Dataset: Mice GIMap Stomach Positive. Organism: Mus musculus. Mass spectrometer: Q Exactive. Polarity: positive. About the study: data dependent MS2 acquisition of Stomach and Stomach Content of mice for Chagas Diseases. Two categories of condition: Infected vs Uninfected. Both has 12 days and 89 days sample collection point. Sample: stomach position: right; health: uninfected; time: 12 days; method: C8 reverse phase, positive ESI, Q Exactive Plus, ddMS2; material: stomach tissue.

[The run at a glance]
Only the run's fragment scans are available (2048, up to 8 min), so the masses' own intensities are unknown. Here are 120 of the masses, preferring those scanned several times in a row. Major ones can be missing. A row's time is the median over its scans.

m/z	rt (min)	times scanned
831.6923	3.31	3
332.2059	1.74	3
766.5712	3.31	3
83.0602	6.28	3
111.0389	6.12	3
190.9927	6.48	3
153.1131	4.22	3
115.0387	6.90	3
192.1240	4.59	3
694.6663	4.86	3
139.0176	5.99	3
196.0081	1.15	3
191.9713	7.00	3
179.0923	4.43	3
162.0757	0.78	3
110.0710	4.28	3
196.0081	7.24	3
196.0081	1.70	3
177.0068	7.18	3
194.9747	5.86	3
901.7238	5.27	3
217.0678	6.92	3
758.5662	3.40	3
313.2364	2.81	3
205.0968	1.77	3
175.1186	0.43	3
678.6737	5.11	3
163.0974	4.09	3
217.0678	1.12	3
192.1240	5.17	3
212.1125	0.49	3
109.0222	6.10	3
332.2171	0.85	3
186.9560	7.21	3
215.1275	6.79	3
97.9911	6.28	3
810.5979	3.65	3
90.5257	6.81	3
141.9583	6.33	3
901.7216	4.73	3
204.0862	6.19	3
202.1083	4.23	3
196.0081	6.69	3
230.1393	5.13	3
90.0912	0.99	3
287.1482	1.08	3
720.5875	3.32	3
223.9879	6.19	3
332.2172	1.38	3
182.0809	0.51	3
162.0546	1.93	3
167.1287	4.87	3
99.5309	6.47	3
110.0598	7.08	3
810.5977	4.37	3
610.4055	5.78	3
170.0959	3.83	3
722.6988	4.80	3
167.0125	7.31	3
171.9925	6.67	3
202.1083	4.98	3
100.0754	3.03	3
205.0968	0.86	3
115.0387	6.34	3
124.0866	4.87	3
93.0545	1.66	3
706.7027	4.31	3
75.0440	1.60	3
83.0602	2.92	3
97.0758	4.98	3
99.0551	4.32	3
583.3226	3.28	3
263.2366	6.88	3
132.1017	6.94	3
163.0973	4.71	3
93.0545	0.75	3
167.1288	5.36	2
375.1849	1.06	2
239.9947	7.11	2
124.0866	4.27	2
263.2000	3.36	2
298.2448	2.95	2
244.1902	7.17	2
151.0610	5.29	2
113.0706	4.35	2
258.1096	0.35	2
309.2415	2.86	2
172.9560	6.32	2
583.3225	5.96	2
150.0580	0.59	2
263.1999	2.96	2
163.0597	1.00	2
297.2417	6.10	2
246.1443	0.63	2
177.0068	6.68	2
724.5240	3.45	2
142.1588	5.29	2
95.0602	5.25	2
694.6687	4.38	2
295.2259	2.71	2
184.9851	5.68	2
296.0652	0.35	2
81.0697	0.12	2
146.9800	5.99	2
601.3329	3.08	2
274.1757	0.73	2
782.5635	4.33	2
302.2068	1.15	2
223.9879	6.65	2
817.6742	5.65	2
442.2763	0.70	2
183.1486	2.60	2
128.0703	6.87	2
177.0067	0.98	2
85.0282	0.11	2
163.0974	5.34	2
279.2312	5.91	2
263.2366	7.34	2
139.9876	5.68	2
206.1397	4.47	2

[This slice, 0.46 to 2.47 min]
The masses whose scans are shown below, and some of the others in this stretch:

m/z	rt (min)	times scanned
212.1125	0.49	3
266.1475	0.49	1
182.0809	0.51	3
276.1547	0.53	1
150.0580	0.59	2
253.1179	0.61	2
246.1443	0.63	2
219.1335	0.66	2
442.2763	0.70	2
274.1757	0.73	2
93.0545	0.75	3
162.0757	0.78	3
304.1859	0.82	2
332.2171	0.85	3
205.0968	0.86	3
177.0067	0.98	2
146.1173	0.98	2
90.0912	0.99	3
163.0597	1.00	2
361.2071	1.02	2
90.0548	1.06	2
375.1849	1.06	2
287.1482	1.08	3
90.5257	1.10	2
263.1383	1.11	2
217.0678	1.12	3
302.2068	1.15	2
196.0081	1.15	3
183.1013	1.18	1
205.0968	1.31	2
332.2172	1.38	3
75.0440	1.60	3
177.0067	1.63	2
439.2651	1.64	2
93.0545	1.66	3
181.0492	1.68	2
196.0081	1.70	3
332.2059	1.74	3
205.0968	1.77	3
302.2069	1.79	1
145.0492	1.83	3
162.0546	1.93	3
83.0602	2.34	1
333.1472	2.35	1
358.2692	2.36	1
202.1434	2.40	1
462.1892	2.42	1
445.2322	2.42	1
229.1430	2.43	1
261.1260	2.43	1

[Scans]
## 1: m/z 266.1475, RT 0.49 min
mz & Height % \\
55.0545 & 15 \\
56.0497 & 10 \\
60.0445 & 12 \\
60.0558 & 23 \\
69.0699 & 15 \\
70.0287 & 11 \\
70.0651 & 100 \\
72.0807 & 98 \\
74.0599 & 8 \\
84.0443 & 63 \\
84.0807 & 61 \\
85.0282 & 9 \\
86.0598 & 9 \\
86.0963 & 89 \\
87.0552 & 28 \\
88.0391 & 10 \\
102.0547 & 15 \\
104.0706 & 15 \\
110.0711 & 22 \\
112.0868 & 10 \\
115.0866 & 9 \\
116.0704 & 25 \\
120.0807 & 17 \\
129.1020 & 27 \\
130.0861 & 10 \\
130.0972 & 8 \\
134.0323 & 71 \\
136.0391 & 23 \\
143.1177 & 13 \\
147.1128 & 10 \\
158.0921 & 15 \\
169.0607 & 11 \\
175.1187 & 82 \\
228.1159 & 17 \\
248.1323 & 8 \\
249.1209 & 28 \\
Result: Neutral losses: NH3 to 249.1209. By mass alone: 158.0921 C6H12N3O2+, 147.1128 C6H15N2O2+, 143.1177 C7H15N2O+, 130.0972 C5H12N3O+, 130.0861 C6H12NO2+, 129.1020 C6H13N2O+, 116.0704 C5H10NO2+, 115.0866 C5H11N2O+, 112.0868 C5H10N3+, 110.0711 C5H8N3+, 104.0706 C4H10NO2+, 102.0547 C4H8NO2+, 88.0391 C3H6NO2+, 87.0552 C3H7N2O+, 86.0963 C5H12N+, 86.0598 C4H8NO+, 85.0282 C4H5O2+, 84.0807 C5H10N+, 84.0443 C4H6NO+, 74.0599 C3H8NO+, 72.0807 C4H10N+, 70.0651 C4H8N+, 70.0287 C3H4NO+, 69.0699 C5H9+, 60.0445 C2H6NO+, 56.0497 C3H6N+, 55.0545 C4H7+. Possible markers: 110.0711 (histidine immonium), 86.0963 (leucine or isoleucine immonium), 84.0807 (lysine or pipecolate immonium). Candidate ion formulas, none certain: C11H21N3NaO3+, score 0.19. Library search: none.

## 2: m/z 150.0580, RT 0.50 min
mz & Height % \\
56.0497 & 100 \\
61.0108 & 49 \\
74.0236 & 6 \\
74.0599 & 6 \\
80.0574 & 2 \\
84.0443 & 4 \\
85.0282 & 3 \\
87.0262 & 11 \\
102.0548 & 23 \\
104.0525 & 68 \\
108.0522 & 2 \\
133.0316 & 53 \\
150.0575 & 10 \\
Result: [M+H]+ of Methionine (C5H11NO2S); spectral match. CSCCC(N)C(=O)O A positional isomer or stereoisomer could give the same spectrum.
Assigned peaks: 150.0575: precursor; 133.0316: C5H9O2S+ loss of NH3; 104.0525: C4H10NS+ loss of CH2O2; 102.0548: C4H8NO2+ loss of CH4S; 87.0262: C4H7S+ loss of CH5NO2; 85.0282: C4H5O2+; 84.0443: C4H6NO+; 74.0599: C3H8NO+ loss of C2H4OS; 74.0236: C2H4NO2+ loss of C3H8S; 61.0108: C2H5S+ loss of C3H7NO2; 56.0497: C3H6N+ loss of C2H6O2S

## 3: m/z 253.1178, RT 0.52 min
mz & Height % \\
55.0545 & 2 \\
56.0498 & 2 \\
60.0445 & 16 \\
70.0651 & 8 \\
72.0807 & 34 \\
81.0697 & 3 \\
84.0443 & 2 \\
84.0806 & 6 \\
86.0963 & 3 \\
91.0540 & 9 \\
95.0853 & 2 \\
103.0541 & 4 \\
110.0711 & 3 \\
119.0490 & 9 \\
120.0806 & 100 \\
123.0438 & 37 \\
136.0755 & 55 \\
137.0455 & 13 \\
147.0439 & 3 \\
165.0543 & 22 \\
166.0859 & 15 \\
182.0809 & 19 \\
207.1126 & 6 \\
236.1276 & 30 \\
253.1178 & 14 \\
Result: C12H17N2O4+; most likely C12H16N2O4 as [M+H]+. No structure assigned.
Assigned peaks: 253.1178: precursor; 207.1126: C11H15N2O2+ loss of CH2O2; 182.0809: C9H12NO3+ loss of C3H5NO; 166.0859: C9H12NO2+ loss of C3H5NO2; 165.0543: C9H9O3+ loss of C3H8N2O; 136.0755: C8H10NO+; 123.0438: C7H7O2+; 120.0806: C8H10N+; 119.0490: C8H7O+; 103.0541: C8H7+; 91.0540: C7H7+; 84.0806: C5H10N+; 72.0807: C4H10N+; 70.0651: C4H8N+; 60.0445: C2H6NO+
Structure candidates for C12H16N2O4 [M+H]+, most likely first: CC(N)C(=O)NC(Cc1ccc(O)cc1)C(=O)O, p=0.16; other, p=0.84

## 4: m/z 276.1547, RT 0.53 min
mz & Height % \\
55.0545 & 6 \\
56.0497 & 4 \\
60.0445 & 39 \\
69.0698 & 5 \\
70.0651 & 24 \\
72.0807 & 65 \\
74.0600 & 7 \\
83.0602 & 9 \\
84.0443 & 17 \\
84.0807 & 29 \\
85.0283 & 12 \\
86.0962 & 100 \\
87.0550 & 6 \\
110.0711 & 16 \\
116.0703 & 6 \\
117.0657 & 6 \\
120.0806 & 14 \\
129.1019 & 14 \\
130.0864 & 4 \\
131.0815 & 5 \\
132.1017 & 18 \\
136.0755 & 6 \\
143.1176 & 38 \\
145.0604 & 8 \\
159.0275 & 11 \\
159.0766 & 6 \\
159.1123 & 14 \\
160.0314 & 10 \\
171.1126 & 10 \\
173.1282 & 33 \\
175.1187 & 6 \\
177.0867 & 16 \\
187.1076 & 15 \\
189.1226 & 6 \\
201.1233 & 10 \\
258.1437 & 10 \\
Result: C11H22N3O5+; most likely C11H21N3O5 as [M+H]+. No structure assigned. Likely class: Carboxylic acids and derivatives.
Assigned peaks: 258.1437: C11H20N3O4+ loss of H2O; 201.1233: C9H17N2O3+ loss of C2H5NO2; 189.1226: C8H17N2O3+ loss of C3H5NO2; 187.1076: C8H15N2O3+ loss of C3H7NO2; 177.0867: C6H13N2O4+ loss of C5H9NO; 173.1282: C8H17N2O2+; 171.1126: C8H15N2O2+; 159.1123: C7H15N2O2+; 159.0766: C6H11N2O3+; 159.0275: C4H5N3O4+•; 145.0604: C5H9N2O3+; 143.1176: C7H15N2O+; 136.0755: C8H10NO+; 132.1017: C6H14NO2+; 131.0815: C5H11N2O2+; 130.0864: C6H12NO2+; 129.1019: C6H13N2O+; 120.0806: C8H10N+; 117.0657: C4H9N2O2+; 116.0703: C5H10NO2+; 110.0711: C5H8N3+; 87.0550: C3H7N2O+; 86.0962: C5H12N+; 85.0283: C4H5O2+; 84.0807: C5H10N+; 84.0443: C4H6NO+; 83.0602: C4H7N2+; 74.0600: C3H8NO+; 72.0807: C4H10N+; 70.0651: C4H8N+; 69.0698: C5H9+; 60.0445: C2H6NO+; 56.0497: C3H6N+; 55.0545: C4H7+

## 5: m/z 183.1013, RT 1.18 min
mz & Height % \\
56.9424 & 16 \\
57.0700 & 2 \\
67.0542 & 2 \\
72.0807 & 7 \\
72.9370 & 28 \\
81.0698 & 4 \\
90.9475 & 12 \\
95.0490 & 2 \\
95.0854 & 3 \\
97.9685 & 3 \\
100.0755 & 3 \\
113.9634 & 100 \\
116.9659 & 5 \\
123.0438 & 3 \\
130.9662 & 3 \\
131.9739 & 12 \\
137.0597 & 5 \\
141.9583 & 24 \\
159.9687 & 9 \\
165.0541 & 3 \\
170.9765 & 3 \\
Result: Reads as inorganic or metal-containing ion.

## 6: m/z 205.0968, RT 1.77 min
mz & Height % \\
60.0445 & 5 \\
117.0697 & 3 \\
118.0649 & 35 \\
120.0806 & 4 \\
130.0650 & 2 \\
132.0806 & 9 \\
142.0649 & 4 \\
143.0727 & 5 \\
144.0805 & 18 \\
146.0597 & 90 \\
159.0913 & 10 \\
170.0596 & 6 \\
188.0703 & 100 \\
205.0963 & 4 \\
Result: [M+H]+ of Tryptophan (C11H12N2O2); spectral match. NC(Cc1c[nH]c2ccccc12)C(=O)O. (Organoheterocyclic compounds > Indoles and derivatives).
Assigned peaks: 205.0963: precursor; 188.0703: C11H10NO2+ loss of NH3; 170.0596: C11H8NO+ loss of H2O + NH3; 159.0913: C10H11N2+ tryptophan immonium; 146.0597: C9H8NO+ loss of C2H5NO; 144.0805: C10H10N+ loss of CH3NO2; 142.0649: C10H8N+ loss of CH5NO2; 132.0806: C9H10N+ (piece *Cc1c[nH]c2ccccc12); 130.0650: C9H8N+ indolylmethyl (quinolinium); 118.0649: C8H8N+ (piece *c1c[nH]c2ccccc12); 117.0697: C9H9+ loss of C2H4N2O2

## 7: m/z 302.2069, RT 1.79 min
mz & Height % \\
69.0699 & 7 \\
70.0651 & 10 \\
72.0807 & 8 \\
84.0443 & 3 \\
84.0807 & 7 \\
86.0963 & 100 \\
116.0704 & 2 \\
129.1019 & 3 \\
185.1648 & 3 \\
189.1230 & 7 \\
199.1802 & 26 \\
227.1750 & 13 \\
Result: C14H28N3O4+; most likely C14H27N3O4 as [M+H]+. No structure assigned.
Assigned peaks: 227.1750: C12H23N2O2+ loss of C2H5NO2; 199.1802: C11H23N2O+; 189.1230: C8H17N2O3+; 86.0963: C5H12N+; 84.0807: C5H10N+; 72.0807: C4H10N+; 70.0651: C4H8N+; 69.0699: C5H9+

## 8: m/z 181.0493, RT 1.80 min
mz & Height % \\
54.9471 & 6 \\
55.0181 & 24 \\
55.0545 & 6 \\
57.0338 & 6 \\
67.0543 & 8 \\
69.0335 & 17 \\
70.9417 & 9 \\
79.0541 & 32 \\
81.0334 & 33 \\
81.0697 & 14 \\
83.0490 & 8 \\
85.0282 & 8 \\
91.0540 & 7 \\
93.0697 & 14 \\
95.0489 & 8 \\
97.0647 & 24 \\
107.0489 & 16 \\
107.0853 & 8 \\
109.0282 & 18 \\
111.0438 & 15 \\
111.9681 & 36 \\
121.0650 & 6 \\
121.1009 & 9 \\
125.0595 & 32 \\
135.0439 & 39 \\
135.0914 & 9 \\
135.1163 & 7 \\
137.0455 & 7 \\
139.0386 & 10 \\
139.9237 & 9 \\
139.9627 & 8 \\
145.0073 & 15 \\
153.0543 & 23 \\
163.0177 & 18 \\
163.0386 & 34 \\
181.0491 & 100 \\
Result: Ion formula C9H9O4+; adduct and structure open.
Assigned peaks: 181.0491: precursor; 163.0386: C9H7O3+ loss of H2O; 153.0543: C8H9O3+ loss of CO; 139.0386: C7H7O3+ loss of C2H2O; 135.0439: C8H7O2+ loss of CH2O2; 125.0595: C7H9O2+ loss of C2O2; 111.0438: C6H7O2+ loss of C3H2O2; 109.0282: C6H5O2+ loss of C3H4O2; 107.0489: C7H7O+ loss of C2H2O3; 97.0647: C6H9O+ loss of C3O3; 95.0489: C6H7O+ loss of C3H2O3; 93.0697: C7H9+ loss of C2O4; 91.0540: C7H7+ loss of C2H2O4; 85.0282: C4H5O2+ loss of C5H4O2; 83.0490: C5H7O+ loss of C4H2O3; 81.0697: C6H9+ loss of C3O4; 81.0334: C5H5O+; 79.0541: C6H7+; 69.0335: C4H5O+; 67.0543: C5H7+; 57.0338: C3H5O+; 55.0181: C3H3O+

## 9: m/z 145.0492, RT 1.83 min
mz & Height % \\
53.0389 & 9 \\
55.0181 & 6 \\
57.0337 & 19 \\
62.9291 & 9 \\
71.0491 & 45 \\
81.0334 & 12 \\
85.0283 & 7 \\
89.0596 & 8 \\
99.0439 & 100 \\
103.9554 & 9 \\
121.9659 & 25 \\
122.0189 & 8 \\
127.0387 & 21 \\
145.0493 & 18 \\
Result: Ion formula C6H9O4+; adduct and structure open.
Assigned peaks: 145.0493: precursor; 127.0387: C6H7O3+ loss of H2O; 99.0439: C5H7O2+ loss of CH2O2; 89.0596: C4H9O2+ loss of C2O2; 85.0283: C4H5O2+ loss of C2H4O2; 81.0334: C5H5O+ loss of CH2O2 + H2O; 71.0491: C4H7O+ loss of C2H2O3; 57.0337: C3H5O+ loss of C3H4O3; 55.0181: C3H3O+ loss of C3H6O3; 53.0389: C4H5+ loss of C2H4O4

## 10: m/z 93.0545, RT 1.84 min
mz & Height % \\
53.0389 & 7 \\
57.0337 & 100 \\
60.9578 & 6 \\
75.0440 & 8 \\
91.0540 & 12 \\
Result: C3H9O3+; most likely C3H8O3 as [M+H]+. No structure assigned. Likely class: Organooxygen compounds.
Assigned peaks: 75.0440: C3H7O2+ loss of H2O; 57.0337: C3H5O+ loss of 2 H2O
Structure candidates for C3H8O3 [M+H]+, most likely first: Glycerol, OCC(O)CO, p=0.62; other, p=0.38

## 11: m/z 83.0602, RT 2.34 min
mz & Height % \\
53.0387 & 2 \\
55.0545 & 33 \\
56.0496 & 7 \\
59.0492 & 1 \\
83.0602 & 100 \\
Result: C4H7N2+; most likely C4H6N2 as [M+H]+. No structure assigned.

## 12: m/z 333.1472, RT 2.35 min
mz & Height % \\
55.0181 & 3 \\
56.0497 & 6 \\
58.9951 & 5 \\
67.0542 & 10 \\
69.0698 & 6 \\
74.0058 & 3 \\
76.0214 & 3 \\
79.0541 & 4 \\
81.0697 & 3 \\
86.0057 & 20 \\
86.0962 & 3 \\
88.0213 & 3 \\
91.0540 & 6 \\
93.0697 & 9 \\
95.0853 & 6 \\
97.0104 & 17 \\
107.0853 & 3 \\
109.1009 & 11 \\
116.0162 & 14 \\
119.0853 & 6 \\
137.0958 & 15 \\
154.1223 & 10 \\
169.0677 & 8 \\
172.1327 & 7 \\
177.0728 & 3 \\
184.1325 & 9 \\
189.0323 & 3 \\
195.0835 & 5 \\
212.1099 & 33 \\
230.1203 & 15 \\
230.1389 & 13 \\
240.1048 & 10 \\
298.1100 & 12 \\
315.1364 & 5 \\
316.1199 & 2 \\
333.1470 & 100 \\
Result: C14H25N2O5S+; most likely C14H24N2O5S as [M+H]+. No structure assigned. Likely class: Carboxylic acids and derivatives.
Assigned peaks: 333.1470: precursor; 316.1199: C14H22NO5S+ loss of NH3; 315.1364: C14H23N2O4S+ loss of H2O; 298.1100: C14H20NO4S+ loss of H2O + NH3; 240.1048: C12H18NO2S+ loss of C2H7NO3; 230.1389: C11H20NO4+; 230.1203: C11H20NO2S+; 212.1099: C11H18NOS+; 195.0835: C11H15OS+; 189.0323: C6H9N2O3S+; 184.1325: C10H18NO2+; 177.0728: C11H13S+; 172.1327: C9H18NO2+; 169.0677: C9H13OS+; 154.1223: C9H16NO+; 137.0958: C9H13O+; 119.0853: C9H11+; 116.0162: C4H6NOS+; 109.1009: C8H13+; 107.0853: C8H11+; 97.0104: C5H5S+; 95.0853: C7H11+; 93.0697: C7H9+; 91.0540: C7H7+; 88.0213: C3H6NS+; 86.0962: C5H12N+; 86.0057: C3H4NS+; 81.0697: C6H9+; 79.0541: C6H7+; 76.0214: C2H6NS+; 74.0058: C2H4NS+; 69.0698: C5H9+; 67.0542: C5H7+; 58.9951: C2H3S+; 56.0497: C3H6N+; 55.0181: C3H3O+
Structure candidates for C14H24N2O5S [M+H]+, most likely first: O=C(O)CCCCCCCC1NC(C(=O)NCC(=O)O)CS1 (in silico), p=0.17; other, p=0.83

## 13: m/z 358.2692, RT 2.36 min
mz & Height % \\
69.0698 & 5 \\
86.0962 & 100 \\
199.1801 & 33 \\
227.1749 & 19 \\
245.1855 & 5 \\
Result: C18H36N3O4+; most likely C18H35N3O4 as [M+H]+. No structure assigned.
Assigned peaks: 245.1855: C12H25N2O3+; 227.1749: C12H23N2O2+; 199.1801: C11H23N2O+; 86.0962: C5H12N+; 69.0698: C5H9+
Structure candidates for C18H35N3O4 [M+H]+, most likely first: Leu-leu-leu, CC(C)CC(N)C(=O)NC(CC(C)C)C(=O)NC(CC(C)C)C(=O)O, p=0.15; Ile-Ile-Ile, CCC(C)C(N)C(=O)NC(C(=O)NC(C(=O)O)C(C)CC)C(C)CC, p=0.04; other, p=0.81

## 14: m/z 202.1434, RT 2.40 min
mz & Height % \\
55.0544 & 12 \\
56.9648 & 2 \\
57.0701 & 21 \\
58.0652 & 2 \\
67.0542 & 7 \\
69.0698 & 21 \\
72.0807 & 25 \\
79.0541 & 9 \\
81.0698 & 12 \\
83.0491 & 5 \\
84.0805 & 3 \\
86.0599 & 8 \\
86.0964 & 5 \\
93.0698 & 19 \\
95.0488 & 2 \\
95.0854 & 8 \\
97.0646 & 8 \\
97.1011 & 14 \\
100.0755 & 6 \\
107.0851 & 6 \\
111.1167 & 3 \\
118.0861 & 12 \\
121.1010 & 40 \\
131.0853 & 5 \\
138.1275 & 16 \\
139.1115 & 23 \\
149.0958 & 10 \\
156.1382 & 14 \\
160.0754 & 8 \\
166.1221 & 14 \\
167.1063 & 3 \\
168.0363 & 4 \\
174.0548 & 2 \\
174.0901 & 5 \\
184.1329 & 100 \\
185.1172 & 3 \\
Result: [M+H]+ of C10H19NO3; best candidate, uncertain: 10-amino-10-oxodecanoic acid, NC(=O)CCCCCCCCC(=O)O.
Assigned peaks: 184.1329: C10H18NO2+ loss of H2O; 166.1221: C10H16NO+ loss of 2 H2O; 156.1382: C9H18NO+ loss of CH2O2; 149.0958: C10H13O+ loss of 2 H2O + NH3; 139.1115: C9H15O+ loss of CH5NO2; 138.1275: C9H16N+ loss of CH2O2 + H2O; 131.0853: C10H11+; 121.1010: C9H13+; 118.0861: C5H12NO2+ loss of C5H8O; 107.0851: C8H11+; 100.0755: C5H10NO+; 97.1011: C7H13+; 97.0646: C6H9O+; 95.0854: C7H11+; 93.0698: C7H9+; 86.0964: C5H12N+; 86.0599: C4H8NO+; 83.0491: C5H7O+; 81.0698: C6H9+; 79.0541: C6H7+; 72.0807: C4H10N+; 69.0698: C5H9+; 67.0542: C5H7+; 57.0701: C4H9+; 55.0544: C4H7+
Structure candidates for C10H19NO3 [M+H]+, most likely first: 10-amino-10-oxodecanoic acid, NC(=O)CCCCCCCCC(=O)O, p=0.59; 8-amino-3,6-dimethyl-8-oxooctanoic acid, CC(CCC(C)CC(=O)O)CC(N)=O, p=0.08; other, p=0.33

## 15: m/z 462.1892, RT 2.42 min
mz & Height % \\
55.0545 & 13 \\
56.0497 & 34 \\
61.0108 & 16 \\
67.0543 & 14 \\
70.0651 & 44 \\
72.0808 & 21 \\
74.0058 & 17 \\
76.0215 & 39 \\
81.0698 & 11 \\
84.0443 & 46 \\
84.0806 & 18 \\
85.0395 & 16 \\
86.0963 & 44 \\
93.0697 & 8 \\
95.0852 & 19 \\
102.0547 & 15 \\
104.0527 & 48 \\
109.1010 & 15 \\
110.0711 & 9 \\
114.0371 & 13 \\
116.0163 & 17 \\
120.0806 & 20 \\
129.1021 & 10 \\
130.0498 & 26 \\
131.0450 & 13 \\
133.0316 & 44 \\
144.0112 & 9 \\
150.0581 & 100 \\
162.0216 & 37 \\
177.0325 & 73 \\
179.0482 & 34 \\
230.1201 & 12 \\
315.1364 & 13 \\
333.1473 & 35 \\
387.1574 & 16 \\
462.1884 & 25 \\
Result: C19H32N3O8S+; most likely C19H31N3O8S as [M+H]+. No structure assigned. Likely class: Carboxylic acids and derivatives.
Assigned peaks: 462.1884: precursor; 387.1574: C17H27N2O6S+ loss of C2H5NO2; 333.1473: C14H25N2O5S+; 315.1364: C14H23N2O4S+; 230.1201: C11H20NO2S+; 162.0216: C5H8NO3S+; 150.0581: C5H12NO2S+; 144.0112: C5H6NO2S+; 133.0316: C5H9O2S+; 131.0450: C4H7N2O3+; 130.0498: C5H8NO3+; 129.1021: C6H13N2O+; 120.0806: C8H10N+; 116.0163: C4H6NOS+; 114.0371: C5H8NS+; 110.0711: C5H8N3+; 109.1010: C8H13+; 104.0527: C4H10NS+; 102.0547: C4H8NO2+; 95.0852: C7H11+; 93.0697: C7H9+; 86.0963: C5H12N+; 85.0395: C3H5N2O+; 84.0806: C5H10N+; 84.0443: C4H6NO+; 81.0698: C6H9+; 76.0215: C2H6NS+; 74.0058: C2H4NS+; 72.0808: C4H10N+; 70.0651: C4H8N+; 67.0543: C5H7+; 61.0108: C2H5S+; 56.0497: C3H6N+; 55.0545: C4H7+
Structure candidates for C19H31N3O8S [M+H]+, most likely first: CCCCCC=CC(SCC(NC(=O)CCC(N)C(=O)O)C(=O)NCC(=O)O)C(=O)O (in silico), p=0.07; CCCCCC(C=O)C(C=O)SCC(NC(=O)CCC(N)C(=O)O)C(=O)NCC(=O)O (in silico), p=0.03; other, p=0.90

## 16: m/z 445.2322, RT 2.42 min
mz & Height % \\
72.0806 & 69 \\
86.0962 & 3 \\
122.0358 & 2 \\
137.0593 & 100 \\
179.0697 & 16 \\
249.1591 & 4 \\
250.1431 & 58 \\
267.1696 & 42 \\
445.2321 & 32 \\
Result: [M+H]+ of C24H32N2O6; best candidate, uncertain: JBIR-94, COc1cc(CCC(=O)NCCCCNC(=O)CCc2ccc(O)c(OC)c2)ccc1O. Likely class: Phenols.
Assigned peaks: 445.2321: precursor; 267.1696: C14H23N2O3+; 250.1431: C14H20NO3+; 179.0697: C10H11O3+; 137.0593: C8H9O2+; 72.0806: C4H10N+
Structure candidates for C24H32N2O6 [M+H]+, most likely first: JBIR-94, COc1cc(CCC(=O)NCCCCNC(=O)CCc2ccc(O)c(OC)c2)ccc1O, p=0.69; other, p=0.31

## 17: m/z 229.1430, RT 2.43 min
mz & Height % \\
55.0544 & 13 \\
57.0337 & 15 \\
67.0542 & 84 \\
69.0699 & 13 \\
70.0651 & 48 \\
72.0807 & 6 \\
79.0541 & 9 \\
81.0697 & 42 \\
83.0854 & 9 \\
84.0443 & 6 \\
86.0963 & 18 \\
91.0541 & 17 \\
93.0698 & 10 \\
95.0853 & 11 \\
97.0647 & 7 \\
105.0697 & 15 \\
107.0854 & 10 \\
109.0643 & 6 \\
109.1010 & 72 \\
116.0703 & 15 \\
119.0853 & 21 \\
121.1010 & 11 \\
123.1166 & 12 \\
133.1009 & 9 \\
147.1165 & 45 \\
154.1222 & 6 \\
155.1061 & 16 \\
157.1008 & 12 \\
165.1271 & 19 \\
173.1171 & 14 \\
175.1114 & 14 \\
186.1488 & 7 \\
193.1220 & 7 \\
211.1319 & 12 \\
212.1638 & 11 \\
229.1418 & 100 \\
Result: Neutral losses: H2O to 211.1319, 3 H2O to 175.1114, CH2O2 + H2O to 165.1271, C6H10O4 to 83.0854. By mass alone: 173.1171 C9H17O3+, 165.1271 C11H17O+, 155.1061 C9H15O2+, 154.1222 C9H16NO+, 123.1166 C9H15+, 121.1010 C9H13+, 109.1010 C8H13+, 109.0643 C7H9O+, 107.0854 C8H11+, 97.0647 C6H9O+, 95.0853 C7H11+, 93.0698 C7H9+, 86.0963 C5H12N+, 83.0854 C6H11+, 81.0697 C6H9+, 79.0541 C6H7+, 72.0807 C4H10N+, 70.0651 C4H8N+, 69.0699 C5H9+, 67.0542 C5H7+, 57.0337 C3H5O+, 55.0544 C4H7+. Possible markers: 86.0963 (leucine or isoleucine immonium), 70.0651 (proline immonium). No confident formula. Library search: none.

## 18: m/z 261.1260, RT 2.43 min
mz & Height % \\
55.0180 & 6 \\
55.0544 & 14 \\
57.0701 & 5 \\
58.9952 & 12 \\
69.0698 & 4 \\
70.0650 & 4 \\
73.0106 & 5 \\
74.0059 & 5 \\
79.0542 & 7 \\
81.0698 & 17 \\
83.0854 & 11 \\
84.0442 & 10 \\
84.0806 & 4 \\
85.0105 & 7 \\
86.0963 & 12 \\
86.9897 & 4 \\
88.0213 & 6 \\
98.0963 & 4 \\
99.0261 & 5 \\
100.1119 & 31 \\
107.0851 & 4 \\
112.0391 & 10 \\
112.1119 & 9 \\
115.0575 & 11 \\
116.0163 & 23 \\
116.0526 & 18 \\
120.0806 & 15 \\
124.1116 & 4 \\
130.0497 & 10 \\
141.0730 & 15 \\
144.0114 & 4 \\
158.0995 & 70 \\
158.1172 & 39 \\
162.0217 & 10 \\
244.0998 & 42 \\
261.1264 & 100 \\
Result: Tentatively 2-[(2-pentyl-1,3-thiazolidine-4-carbonyl)amino]acetic acid, CCCCCC1NC(C(=O)NCC(=O)O)CS1 or a related isomer (C11H20N2O3S, [M+H]+). Likely class: Carboxylic acids and derivatives.
Assigned peaks: 261.1264: precursor; 244.0998: C11H18NO3S+ loss of NH3; 162.0217: C5H8NO3S+ loss of C6H13N; 158.1172: C8H16NO2+; 158.0995: C8H16NS+; 144.0114: C5H6NO2S+; 141.0730: C8H13S+; 130.0497: C5H8NO3+; 124.1116: C8H14N+; 120.0806: C8H10N+; 116.0526: C5H10NS+; 116.0163: C4H6NOS+; 115.0575: C6H11S+; 112.1119: C7H14N+; 112.0391: C5H6NO2+; 107.0851: C8H11+; 100.1119: C6H14N+; 99.0261: C5H7S+; 98.0963: C6H12N+; 88.0213: C3H6NS+; 86.9897: C3H3OS+; 86.0963: C5H12N+; 85.0105: C4H5S+; 84.0806: C5H10N+; 84.0442: C4H6NO+; 83.0854: C6H11+; 81.0698: C6H9+; 79.0542: C6H7+; 74.0059: C2H4NS+; 73.0106: C3H5S+; 70.0650: C4H8N+; 69.0698: C5H9+; 58.9952: C2H3S+; 57.0701: C4H9+; 55.0544: C4H7+; 55.0180: C3H3O+

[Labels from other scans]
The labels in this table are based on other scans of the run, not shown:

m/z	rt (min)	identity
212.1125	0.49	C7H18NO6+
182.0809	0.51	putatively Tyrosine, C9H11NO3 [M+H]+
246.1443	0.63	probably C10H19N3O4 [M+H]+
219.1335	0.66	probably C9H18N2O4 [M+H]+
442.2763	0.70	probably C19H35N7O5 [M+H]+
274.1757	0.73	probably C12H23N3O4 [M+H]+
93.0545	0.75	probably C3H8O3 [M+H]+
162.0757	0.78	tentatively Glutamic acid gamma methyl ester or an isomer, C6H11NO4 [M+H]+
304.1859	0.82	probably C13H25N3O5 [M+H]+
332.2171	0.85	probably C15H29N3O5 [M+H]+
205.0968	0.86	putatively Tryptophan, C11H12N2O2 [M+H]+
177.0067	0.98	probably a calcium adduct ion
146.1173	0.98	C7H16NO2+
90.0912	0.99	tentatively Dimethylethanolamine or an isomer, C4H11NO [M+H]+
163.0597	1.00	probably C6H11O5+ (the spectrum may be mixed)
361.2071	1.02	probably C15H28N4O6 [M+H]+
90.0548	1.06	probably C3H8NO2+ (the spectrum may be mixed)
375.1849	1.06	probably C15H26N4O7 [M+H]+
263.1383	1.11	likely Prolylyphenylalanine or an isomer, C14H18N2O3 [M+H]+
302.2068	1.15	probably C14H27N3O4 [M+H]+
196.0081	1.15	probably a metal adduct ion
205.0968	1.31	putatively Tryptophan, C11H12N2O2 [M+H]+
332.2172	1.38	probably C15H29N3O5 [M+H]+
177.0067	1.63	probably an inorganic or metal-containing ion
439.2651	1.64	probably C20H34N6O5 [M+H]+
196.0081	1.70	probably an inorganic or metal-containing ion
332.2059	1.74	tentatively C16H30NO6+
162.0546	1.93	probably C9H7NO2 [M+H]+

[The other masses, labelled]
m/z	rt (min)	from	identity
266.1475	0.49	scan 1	unknown
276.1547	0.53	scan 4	probably C11H21N3O5 [M+H]+
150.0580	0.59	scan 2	putatively Methionine, C5H11NO2S [M+H]+
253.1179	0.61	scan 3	probably C12H16N2O4 [M+H]+
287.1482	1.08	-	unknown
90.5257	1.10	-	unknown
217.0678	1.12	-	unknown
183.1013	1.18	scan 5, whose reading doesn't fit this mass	unknown
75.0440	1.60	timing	probably [M+H-H2O]+ of the molecule that gives 93.0545 (C3H8O3)
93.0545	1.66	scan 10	probably C3H8O3 [M+H]+
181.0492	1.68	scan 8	C9H9O4+
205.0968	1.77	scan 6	putatively Tryptophan, C11H12N2O2 [M+H]+
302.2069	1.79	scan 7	probably C14H27N3O4 [M+H]+
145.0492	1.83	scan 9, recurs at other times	C6H9O4+ (perhaps background, or a peak's tail)
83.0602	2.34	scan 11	probably C4H6N2 [M+H]+
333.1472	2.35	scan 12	probably C14H24N2O5S [M+H]+
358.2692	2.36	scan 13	probably C18H35N3O4 [M+H]+
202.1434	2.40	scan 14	tentatively 10-amino-10-oxodecanoic acid, C10H19NO3 [M+H]+
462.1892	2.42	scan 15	probably C19H31N3O8S [M+H]+
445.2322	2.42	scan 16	tentatively JBIR-94, C24H32N2O6 [M+H]+
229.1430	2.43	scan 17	unknown
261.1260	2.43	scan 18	tentatively 2-[(2-pentyl-1,3-thiazolidine-4-carbonyl)amino]acetic acid or an isomer, C11H20N2O3S [M+H]+

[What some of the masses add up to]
- At 1.66 min, 2 masses probably come from one molecule, C3H8O3: 93.0545 [M+H]+ and 75.0440 [M+H-H2O]+.